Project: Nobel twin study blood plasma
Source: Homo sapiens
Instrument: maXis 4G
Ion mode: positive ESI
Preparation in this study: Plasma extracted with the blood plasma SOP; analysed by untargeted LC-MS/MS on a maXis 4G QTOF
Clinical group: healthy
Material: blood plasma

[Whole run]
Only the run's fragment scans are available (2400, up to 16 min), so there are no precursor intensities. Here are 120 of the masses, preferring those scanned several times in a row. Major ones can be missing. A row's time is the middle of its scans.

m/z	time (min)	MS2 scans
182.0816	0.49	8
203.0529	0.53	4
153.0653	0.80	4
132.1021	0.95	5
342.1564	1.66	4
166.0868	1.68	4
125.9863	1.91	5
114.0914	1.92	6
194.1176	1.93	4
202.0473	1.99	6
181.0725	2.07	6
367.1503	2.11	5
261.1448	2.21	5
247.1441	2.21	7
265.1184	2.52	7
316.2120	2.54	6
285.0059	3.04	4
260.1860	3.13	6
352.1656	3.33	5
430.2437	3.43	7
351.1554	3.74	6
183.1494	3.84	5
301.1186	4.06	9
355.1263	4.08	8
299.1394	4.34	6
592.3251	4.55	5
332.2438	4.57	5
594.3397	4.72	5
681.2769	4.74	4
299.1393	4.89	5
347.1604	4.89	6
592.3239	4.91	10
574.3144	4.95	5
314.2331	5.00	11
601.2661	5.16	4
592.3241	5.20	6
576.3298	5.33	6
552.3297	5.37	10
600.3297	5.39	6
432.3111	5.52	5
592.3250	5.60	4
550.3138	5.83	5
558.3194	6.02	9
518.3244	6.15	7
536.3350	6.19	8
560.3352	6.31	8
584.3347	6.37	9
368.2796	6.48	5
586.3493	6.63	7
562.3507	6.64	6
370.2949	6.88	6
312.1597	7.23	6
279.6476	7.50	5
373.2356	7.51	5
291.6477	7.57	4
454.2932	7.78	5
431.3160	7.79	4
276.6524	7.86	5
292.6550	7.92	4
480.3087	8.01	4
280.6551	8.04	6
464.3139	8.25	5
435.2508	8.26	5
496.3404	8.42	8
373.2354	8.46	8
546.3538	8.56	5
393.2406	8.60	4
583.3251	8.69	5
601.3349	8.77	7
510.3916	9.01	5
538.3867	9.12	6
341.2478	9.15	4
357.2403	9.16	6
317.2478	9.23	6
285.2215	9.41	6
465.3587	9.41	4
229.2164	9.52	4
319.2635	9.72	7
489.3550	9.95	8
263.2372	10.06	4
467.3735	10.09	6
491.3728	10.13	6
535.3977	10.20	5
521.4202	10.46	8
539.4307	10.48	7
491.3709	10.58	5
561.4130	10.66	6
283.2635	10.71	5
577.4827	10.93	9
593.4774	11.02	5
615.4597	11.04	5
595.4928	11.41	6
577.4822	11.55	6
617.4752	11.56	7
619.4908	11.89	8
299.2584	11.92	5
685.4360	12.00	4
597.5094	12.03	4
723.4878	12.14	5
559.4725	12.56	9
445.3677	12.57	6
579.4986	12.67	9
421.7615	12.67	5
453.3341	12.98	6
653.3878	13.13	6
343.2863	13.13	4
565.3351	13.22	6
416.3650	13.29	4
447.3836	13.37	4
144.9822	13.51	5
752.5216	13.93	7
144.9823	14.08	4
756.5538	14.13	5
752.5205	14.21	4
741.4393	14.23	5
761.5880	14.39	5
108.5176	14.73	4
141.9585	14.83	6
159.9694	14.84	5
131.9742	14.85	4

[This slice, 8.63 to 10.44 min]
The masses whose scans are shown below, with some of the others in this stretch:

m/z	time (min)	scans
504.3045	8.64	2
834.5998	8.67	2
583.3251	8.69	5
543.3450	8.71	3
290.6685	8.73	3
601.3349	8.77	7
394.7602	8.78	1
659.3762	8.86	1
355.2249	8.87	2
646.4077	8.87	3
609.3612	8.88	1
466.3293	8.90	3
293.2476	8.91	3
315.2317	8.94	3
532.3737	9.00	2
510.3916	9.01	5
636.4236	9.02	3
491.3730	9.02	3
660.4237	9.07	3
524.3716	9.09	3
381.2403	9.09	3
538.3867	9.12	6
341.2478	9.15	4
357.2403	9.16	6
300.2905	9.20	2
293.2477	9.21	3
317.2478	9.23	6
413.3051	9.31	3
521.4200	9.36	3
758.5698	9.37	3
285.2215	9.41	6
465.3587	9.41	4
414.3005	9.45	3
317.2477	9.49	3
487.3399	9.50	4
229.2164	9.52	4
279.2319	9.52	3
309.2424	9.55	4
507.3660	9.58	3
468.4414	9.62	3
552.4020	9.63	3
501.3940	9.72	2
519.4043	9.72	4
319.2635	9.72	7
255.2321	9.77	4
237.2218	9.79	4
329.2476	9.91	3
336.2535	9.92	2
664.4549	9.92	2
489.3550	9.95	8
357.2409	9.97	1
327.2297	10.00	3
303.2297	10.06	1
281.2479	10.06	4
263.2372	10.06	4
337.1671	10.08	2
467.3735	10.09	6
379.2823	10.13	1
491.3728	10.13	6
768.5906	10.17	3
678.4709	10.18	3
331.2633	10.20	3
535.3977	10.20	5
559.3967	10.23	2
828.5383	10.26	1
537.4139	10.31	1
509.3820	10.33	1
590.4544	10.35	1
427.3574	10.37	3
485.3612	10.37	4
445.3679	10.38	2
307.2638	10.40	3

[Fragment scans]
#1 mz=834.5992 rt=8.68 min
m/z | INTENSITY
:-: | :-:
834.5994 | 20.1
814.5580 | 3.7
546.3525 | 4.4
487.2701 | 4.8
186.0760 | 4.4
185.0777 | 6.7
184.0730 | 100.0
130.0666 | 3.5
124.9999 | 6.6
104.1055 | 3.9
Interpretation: Ion C48H85NO8P+, likely [M+H]+ of C48H84NO8P; structure open. Class: Glycerophospholipids.
Peaks: 124.9999 C2H6O4P+; 834.5994 C48H85NO8P+ (precursor)

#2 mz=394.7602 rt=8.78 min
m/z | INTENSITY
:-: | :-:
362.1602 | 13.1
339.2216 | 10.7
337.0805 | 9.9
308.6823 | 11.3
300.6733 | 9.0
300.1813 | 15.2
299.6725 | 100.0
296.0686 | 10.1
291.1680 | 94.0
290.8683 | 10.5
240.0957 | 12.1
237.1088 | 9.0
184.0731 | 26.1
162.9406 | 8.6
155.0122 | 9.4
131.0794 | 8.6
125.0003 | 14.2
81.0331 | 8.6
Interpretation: Fragments with one fitting formula: 81.0331 C5H5O+.

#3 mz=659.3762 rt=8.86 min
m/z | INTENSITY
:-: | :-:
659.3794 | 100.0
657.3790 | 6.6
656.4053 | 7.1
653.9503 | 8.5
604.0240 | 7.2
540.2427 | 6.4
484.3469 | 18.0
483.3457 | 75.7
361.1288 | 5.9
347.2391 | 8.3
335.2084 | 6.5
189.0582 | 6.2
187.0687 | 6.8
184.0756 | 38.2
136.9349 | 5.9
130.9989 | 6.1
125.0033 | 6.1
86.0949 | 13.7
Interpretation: Losses from the precursor: C6H8O6 to 483.3457.

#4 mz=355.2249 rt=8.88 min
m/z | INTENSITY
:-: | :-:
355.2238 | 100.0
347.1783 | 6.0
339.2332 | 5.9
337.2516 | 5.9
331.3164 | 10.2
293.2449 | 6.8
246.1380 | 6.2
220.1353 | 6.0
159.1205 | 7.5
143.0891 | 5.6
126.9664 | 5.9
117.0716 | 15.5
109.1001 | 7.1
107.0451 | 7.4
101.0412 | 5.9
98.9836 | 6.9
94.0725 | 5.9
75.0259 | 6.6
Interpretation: Ion formula probably C21H32NaO3+. This scan alone may not settle the call.

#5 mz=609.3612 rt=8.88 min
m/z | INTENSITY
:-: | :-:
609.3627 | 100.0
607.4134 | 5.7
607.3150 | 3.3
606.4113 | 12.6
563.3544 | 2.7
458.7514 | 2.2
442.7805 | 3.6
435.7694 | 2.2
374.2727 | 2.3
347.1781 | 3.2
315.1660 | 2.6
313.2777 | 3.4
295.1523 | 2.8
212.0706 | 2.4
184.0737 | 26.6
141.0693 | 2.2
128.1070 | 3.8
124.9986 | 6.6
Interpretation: Fragments with one fitting formula: 128.1070 C7H14NO+.

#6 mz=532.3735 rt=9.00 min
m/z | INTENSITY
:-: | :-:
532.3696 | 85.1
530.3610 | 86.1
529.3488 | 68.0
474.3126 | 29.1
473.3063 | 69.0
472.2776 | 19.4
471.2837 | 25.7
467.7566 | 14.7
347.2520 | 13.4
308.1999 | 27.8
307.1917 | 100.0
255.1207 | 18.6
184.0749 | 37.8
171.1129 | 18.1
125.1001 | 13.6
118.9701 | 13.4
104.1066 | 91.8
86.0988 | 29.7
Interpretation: Fragments with one fitting formula: 171.1129 C8H15N2O2+, 104.1066 C5H14NO+. Commonly read as 104.1066 (choline), though other structures fit.

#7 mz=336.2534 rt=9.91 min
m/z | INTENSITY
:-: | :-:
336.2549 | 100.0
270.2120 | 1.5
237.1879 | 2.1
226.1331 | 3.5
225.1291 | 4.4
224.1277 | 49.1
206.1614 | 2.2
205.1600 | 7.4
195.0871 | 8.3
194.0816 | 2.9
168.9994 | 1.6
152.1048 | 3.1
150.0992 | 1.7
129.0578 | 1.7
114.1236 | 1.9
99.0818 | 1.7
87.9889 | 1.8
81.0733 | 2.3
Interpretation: Ion C20H34NO3+, likely [M+H]+ of C20H33NO3; structure open.
Peaks: 194.0816 C10H12NO3+; 224.1277 C12H18NO3+; 336.2549 C20H34NO3+ (precursor)

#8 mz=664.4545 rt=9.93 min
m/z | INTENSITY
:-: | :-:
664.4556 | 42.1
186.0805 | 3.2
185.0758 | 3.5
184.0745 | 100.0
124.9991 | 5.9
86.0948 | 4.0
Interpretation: Ion formula probably C34H67NO9P+. This scan alone may not settle the call.

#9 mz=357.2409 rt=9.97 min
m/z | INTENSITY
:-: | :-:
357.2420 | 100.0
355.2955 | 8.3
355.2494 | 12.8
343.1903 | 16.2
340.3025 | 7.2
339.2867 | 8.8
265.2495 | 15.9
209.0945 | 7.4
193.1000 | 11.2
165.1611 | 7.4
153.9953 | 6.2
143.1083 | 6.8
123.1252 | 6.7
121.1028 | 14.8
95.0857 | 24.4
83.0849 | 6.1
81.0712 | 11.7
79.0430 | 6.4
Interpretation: Ion formula probably C21H34NaO3+. This scan alone may not settle the call.

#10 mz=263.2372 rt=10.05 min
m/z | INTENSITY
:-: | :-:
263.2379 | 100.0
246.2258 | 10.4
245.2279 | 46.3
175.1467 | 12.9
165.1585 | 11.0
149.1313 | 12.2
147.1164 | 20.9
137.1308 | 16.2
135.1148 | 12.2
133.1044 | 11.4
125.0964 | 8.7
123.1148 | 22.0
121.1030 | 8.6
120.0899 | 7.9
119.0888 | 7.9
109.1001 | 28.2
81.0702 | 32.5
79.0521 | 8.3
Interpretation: Composition C18H31O+; not identified further. May be an in-source fragment.

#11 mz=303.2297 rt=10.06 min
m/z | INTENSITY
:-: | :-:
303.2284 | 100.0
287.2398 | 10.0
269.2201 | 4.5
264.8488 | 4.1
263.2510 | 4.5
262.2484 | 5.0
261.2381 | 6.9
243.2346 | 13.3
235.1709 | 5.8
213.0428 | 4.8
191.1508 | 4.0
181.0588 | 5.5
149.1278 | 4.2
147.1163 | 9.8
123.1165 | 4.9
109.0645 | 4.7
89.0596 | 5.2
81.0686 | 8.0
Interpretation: Ion formula probably C18H32NaO2+. This scan alone may not settle the call.

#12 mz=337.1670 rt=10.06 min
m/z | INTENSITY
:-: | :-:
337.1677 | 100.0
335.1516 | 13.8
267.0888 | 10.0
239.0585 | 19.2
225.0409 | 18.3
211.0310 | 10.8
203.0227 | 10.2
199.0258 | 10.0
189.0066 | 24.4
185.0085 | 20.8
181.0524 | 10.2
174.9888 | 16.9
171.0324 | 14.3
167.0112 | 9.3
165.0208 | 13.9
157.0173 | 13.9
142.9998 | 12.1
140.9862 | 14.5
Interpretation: Likely metal adduct ion. This scan alone may not settle the call.

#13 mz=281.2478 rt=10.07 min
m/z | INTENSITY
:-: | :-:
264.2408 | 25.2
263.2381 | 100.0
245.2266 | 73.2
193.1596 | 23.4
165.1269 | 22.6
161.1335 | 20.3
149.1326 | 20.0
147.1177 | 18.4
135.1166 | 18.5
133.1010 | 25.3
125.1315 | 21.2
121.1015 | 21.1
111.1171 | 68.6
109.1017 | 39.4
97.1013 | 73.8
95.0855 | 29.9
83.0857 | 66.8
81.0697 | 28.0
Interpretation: Ion C18H33O2+, likely [M+H]+ of C18H32O2; structure open. Class: Fatty Acyls.
Peaks: 81.0697 C6H9+; 83.0857 C6H11+; 95.0855 C7H11+; 97.1013 C7H13+; 109.1017 C8H13+; 111.1171 C8H15+; 121.1015 C9H13+; 133.1010 C10H13+; 135.1166 C10H15+; 147.1177 C11H15+; 149.1326 C11H17+; 165.1269 C11H17O+; 193.1596 C13H21O+; 245.2266 C18H29+; 263.2381 C18H31O+

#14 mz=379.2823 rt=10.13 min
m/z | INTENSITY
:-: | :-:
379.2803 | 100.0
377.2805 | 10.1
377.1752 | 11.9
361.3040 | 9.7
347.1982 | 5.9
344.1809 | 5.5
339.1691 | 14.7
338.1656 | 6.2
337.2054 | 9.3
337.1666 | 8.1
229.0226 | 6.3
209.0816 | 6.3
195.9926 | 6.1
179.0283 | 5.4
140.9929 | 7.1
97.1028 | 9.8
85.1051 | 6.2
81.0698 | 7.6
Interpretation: Composition C21H40NaO4+; not identified further. Another ion of the same compound would help confirm this.

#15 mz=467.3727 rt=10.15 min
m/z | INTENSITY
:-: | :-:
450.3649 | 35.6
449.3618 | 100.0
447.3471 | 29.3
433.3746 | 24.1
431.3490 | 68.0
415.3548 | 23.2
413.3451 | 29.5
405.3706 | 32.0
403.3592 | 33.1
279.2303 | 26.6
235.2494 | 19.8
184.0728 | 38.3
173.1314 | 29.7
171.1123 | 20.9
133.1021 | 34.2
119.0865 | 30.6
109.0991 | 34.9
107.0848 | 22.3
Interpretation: Losses from the precursor: H2O to 449.3618.

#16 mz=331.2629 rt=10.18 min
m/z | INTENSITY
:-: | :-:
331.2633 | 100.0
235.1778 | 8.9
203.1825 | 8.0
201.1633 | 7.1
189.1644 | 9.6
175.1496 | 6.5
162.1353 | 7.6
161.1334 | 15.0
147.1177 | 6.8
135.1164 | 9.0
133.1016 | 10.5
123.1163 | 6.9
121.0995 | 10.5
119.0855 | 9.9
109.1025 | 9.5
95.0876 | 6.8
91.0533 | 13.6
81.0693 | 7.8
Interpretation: Composition C22H35O2+; not identified further.

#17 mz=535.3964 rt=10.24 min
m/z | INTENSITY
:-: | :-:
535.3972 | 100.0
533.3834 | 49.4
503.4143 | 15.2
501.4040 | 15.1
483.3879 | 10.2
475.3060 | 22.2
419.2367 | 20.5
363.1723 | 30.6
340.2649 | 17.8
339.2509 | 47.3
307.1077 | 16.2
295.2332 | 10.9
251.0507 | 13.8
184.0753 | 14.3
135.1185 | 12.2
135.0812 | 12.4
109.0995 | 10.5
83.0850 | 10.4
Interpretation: Ion formula probably C30H56NaO6+. This scan alone may not settle the call.

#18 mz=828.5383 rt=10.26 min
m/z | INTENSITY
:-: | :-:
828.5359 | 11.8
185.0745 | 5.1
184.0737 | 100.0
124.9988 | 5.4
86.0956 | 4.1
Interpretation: Likely the lipid PC 36:5;O3 (C44H78NO11P, [M+H]+).
Peaks: 86.0956 C5H12N+; 828.5359 C44H79NO11P+ (precursor)

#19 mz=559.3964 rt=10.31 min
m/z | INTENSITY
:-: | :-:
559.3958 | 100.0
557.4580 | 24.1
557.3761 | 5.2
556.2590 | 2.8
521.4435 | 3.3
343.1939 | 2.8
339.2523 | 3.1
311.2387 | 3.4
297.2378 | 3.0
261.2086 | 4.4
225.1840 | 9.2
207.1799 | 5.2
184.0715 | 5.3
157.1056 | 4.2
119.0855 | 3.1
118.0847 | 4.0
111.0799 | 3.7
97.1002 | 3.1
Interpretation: Ion formula probably C32H56NaO6+. Another ion of the same compound would help confirm this.

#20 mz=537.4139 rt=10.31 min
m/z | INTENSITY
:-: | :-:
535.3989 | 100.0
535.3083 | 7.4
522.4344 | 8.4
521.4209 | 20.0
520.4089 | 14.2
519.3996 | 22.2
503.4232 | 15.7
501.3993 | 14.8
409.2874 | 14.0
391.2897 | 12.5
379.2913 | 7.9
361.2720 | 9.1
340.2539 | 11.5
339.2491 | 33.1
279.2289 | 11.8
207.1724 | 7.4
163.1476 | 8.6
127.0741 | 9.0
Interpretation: Ion formula probably C32H57O6+. This scan alone may not settle the call.

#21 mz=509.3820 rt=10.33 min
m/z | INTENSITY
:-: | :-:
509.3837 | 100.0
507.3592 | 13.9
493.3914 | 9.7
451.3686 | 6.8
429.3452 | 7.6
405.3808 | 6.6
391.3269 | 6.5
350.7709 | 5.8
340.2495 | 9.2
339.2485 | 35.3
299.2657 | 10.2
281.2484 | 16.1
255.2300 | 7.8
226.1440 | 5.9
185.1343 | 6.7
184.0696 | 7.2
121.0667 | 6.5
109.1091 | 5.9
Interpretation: Ion formula probably C30H53O6+. This scan alone may not settle the call.

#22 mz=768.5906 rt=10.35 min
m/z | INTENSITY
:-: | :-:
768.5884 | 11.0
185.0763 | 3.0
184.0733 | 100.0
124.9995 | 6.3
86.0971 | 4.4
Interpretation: Lipid: PC O-36:4 (C44H82NO7P, [M+H]+).
Peaks: 86.0971 C5H12N+; 124.9995 C2H6O4P+; 768.5884 C44H83NO7P+ (precursor)

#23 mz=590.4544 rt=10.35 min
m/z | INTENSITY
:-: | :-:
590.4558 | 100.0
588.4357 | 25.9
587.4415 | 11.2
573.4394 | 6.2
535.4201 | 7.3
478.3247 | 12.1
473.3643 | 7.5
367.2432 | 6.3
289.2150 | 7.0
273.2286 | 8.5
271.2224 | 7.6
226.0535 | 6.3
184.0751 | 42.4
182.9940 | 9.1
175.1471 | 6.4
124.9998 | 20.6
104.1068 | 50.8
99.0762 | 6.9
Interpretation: Ion formula probably C32H65NO6P+.

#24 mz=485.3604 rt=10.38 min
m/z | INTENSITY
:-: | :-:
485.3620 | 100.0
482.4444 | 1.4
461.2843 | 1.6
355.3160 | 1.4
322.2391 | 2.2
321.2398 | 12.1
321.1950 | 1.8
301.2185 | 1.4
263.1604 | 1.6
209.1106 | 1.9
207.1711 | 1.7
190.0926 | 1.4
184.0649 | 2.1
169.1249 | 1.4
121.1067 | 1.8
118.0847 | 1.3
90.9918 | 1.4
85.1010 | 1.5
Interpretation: Fragments with one fitting formula: 85.1010 C6H13+.

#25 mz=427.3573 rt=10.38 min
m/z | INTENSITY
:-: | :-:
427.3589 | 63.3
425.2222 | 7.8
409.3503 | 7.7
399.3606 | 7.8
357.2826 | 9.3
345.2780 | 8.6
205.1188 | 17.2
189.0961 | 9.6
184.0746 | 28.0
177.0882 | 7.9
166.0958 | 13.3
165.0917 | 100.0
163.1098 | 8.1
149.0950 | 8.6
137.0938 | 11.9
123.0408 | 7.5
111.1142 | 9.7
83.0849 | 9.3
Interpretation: Ion C29H47O2+, likely [M+H]+ of C29H46O2; structure open. Class: Prenol lipids.
Peaks: 83.0849 C6H11+; 165.0917 C10H13O2+; 345.2780 C23H37O2+; 427.3589 C29H47O2+ (precursor)
Possible structures for C29H46O2 [M+H]+ (probability): CC(C)=CCCC(C)=CCCC(C)CCCC1(C)CCc2c(C)c(O)c(C)c(C)c2O1 21%; Cc1c(C)c2c(c(C)c1O)CCC(C)(CCCC(C)CC=CC(C)C=CCC(C)C)O2 5%; CC(C)=CCCC(C)CCCC(C)=CCCC1(C)CCc2c(C)c(O)c(C)c(C)c2O1 (in silico) 3%; other 71%

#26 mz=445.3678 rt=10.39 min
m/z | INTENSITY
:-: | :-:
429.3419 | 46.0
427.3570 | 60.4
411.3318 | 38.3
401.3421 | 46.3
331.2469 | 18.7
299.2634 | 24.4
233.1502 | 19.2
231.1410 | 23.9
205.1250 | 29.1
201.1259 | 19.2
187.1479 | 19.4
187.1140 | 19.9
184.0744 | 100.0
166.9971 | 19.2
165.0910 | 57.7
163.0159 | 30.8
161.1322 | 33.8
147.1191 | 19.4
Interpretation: Losses from the precursor: H2O to 427.3570. Fragments with one fitting formula: 161.1322 C12H17+.

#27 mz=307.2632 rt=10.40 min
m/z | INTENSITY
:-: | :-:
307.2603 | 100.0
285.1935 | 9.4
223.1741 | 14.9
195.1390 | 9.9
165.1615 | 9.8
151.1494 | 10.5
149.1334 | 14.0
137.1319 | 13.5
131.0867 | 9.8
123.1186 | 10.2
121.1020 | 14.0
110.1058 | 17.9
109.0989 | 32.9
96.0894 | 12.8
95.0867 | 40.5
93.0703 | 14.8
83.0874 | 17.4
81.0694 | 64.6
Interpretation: Fragments with one fitting formula: 93.0703 C7H9+.

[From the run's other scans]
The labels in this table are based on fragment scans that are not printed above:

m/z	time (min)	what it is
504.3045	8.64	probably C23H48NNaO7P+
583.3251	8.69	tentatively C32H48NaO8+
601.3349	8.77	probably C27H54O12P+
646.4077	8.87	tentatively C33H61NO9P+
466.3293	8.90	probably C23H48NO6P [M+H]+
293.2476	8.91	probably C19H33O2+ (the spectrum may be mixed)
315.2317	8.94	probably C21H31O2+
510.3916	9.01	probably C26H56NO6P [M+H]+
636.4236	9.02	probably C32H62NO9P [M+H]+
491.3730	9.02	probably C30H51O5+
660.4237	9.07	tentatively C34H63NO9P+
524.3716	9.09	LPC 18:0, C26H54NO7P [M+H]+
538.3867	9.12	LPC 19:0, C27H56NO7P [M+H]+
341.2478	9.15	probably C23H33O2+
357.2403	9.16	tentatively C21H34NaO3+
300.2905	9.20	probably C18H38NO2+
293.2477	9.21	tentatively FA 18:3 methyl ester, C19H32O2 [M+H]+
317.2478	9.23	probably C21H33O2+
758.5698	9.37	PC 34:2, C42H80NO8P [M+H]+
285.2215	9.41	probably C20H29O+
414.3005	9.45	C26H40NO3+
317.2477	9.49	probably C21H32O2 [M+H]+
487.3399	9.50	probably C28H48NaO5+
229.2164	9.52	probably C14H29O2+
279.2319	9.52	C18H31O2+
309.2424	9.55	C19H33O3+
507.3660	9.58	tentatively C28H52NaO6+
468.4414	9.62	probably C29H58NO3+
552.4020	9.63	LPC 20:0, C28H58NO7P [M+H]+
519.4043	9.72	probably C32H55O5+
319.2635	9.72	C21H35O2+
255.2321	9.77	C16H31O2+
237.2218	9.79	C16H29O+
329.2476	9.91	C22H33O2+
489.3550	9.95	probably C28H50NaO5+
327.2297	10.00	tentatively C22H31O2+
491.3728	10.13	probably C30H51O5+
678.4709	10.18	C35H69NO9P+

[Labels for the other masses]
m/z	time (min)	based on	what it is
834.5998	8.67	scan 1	probably C48H84NO8P [M+H]+
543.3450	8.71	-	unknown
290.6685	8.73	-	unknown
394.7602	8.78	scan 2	unknown
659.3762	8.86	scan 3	unknown
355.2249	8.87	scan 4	tentatively C21H32NaO3+
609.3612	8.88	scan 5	unknown
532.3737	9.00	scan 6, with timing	probably [M+Na]+ of the molecule that gives 510.3916 (C26H56NO6P)
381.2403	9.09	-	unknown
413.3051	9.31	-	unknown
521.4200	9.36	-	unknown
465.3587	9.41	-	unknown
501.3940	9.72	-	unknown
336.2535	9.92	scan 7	probably C20H33NO3 [M+H]+
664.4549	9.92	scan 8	tentatively C34H67NO9P+
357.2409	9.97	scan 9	tentatively C21H34NaO3+
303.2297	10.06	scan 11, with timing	probably [M+Na]+ of the molecule that gives 281.2479 (C18H32O2)
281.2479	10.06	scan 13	probably C18H32O2 [M+H]+
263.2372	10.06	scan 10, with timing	probably [M+H-H2O]+ of the molecule that gives 281.2479 (C18H32O2)
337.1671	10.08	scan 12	probably a metal adduct ion
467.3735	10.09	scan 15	unknown
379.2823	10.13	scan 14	probably C21H40NaO4+
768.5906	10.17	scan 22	PC O-36:4, C44H82NO7P [M+H]+
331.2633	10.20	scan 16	probably C22H35O2+
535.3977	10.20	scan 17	tentatively C30H56NaO6+
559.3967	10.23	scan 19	tentatively C32H56NaO6+
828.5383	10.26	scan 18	likely PC 36:5;O3, C44H78NO11P [M+H]+
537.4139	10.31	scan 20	tentatively C32H57O6+
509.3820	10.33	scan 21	tentatively C30H53O6+
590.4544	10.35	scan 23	tentatively C32H65NO6P+
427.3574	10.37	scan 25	probably C29H46O2 [M+H]+
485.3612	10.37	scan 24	unknown
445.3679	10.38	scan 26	unknown
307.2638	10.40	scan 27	unknown

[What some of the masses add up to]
- At 9.01 min, 2 masses probably come from one molecule, C26H56NO6P: 510.3916 [M+H]+ and 532.3737 [M+Na]+.
- At 10.06 min, 3 masses probably come from one molecule, C18H32O2: 281.2479 [M+H]+, 303.2297 [M+Na]+ and 263.2372 [M+H-H2O]+.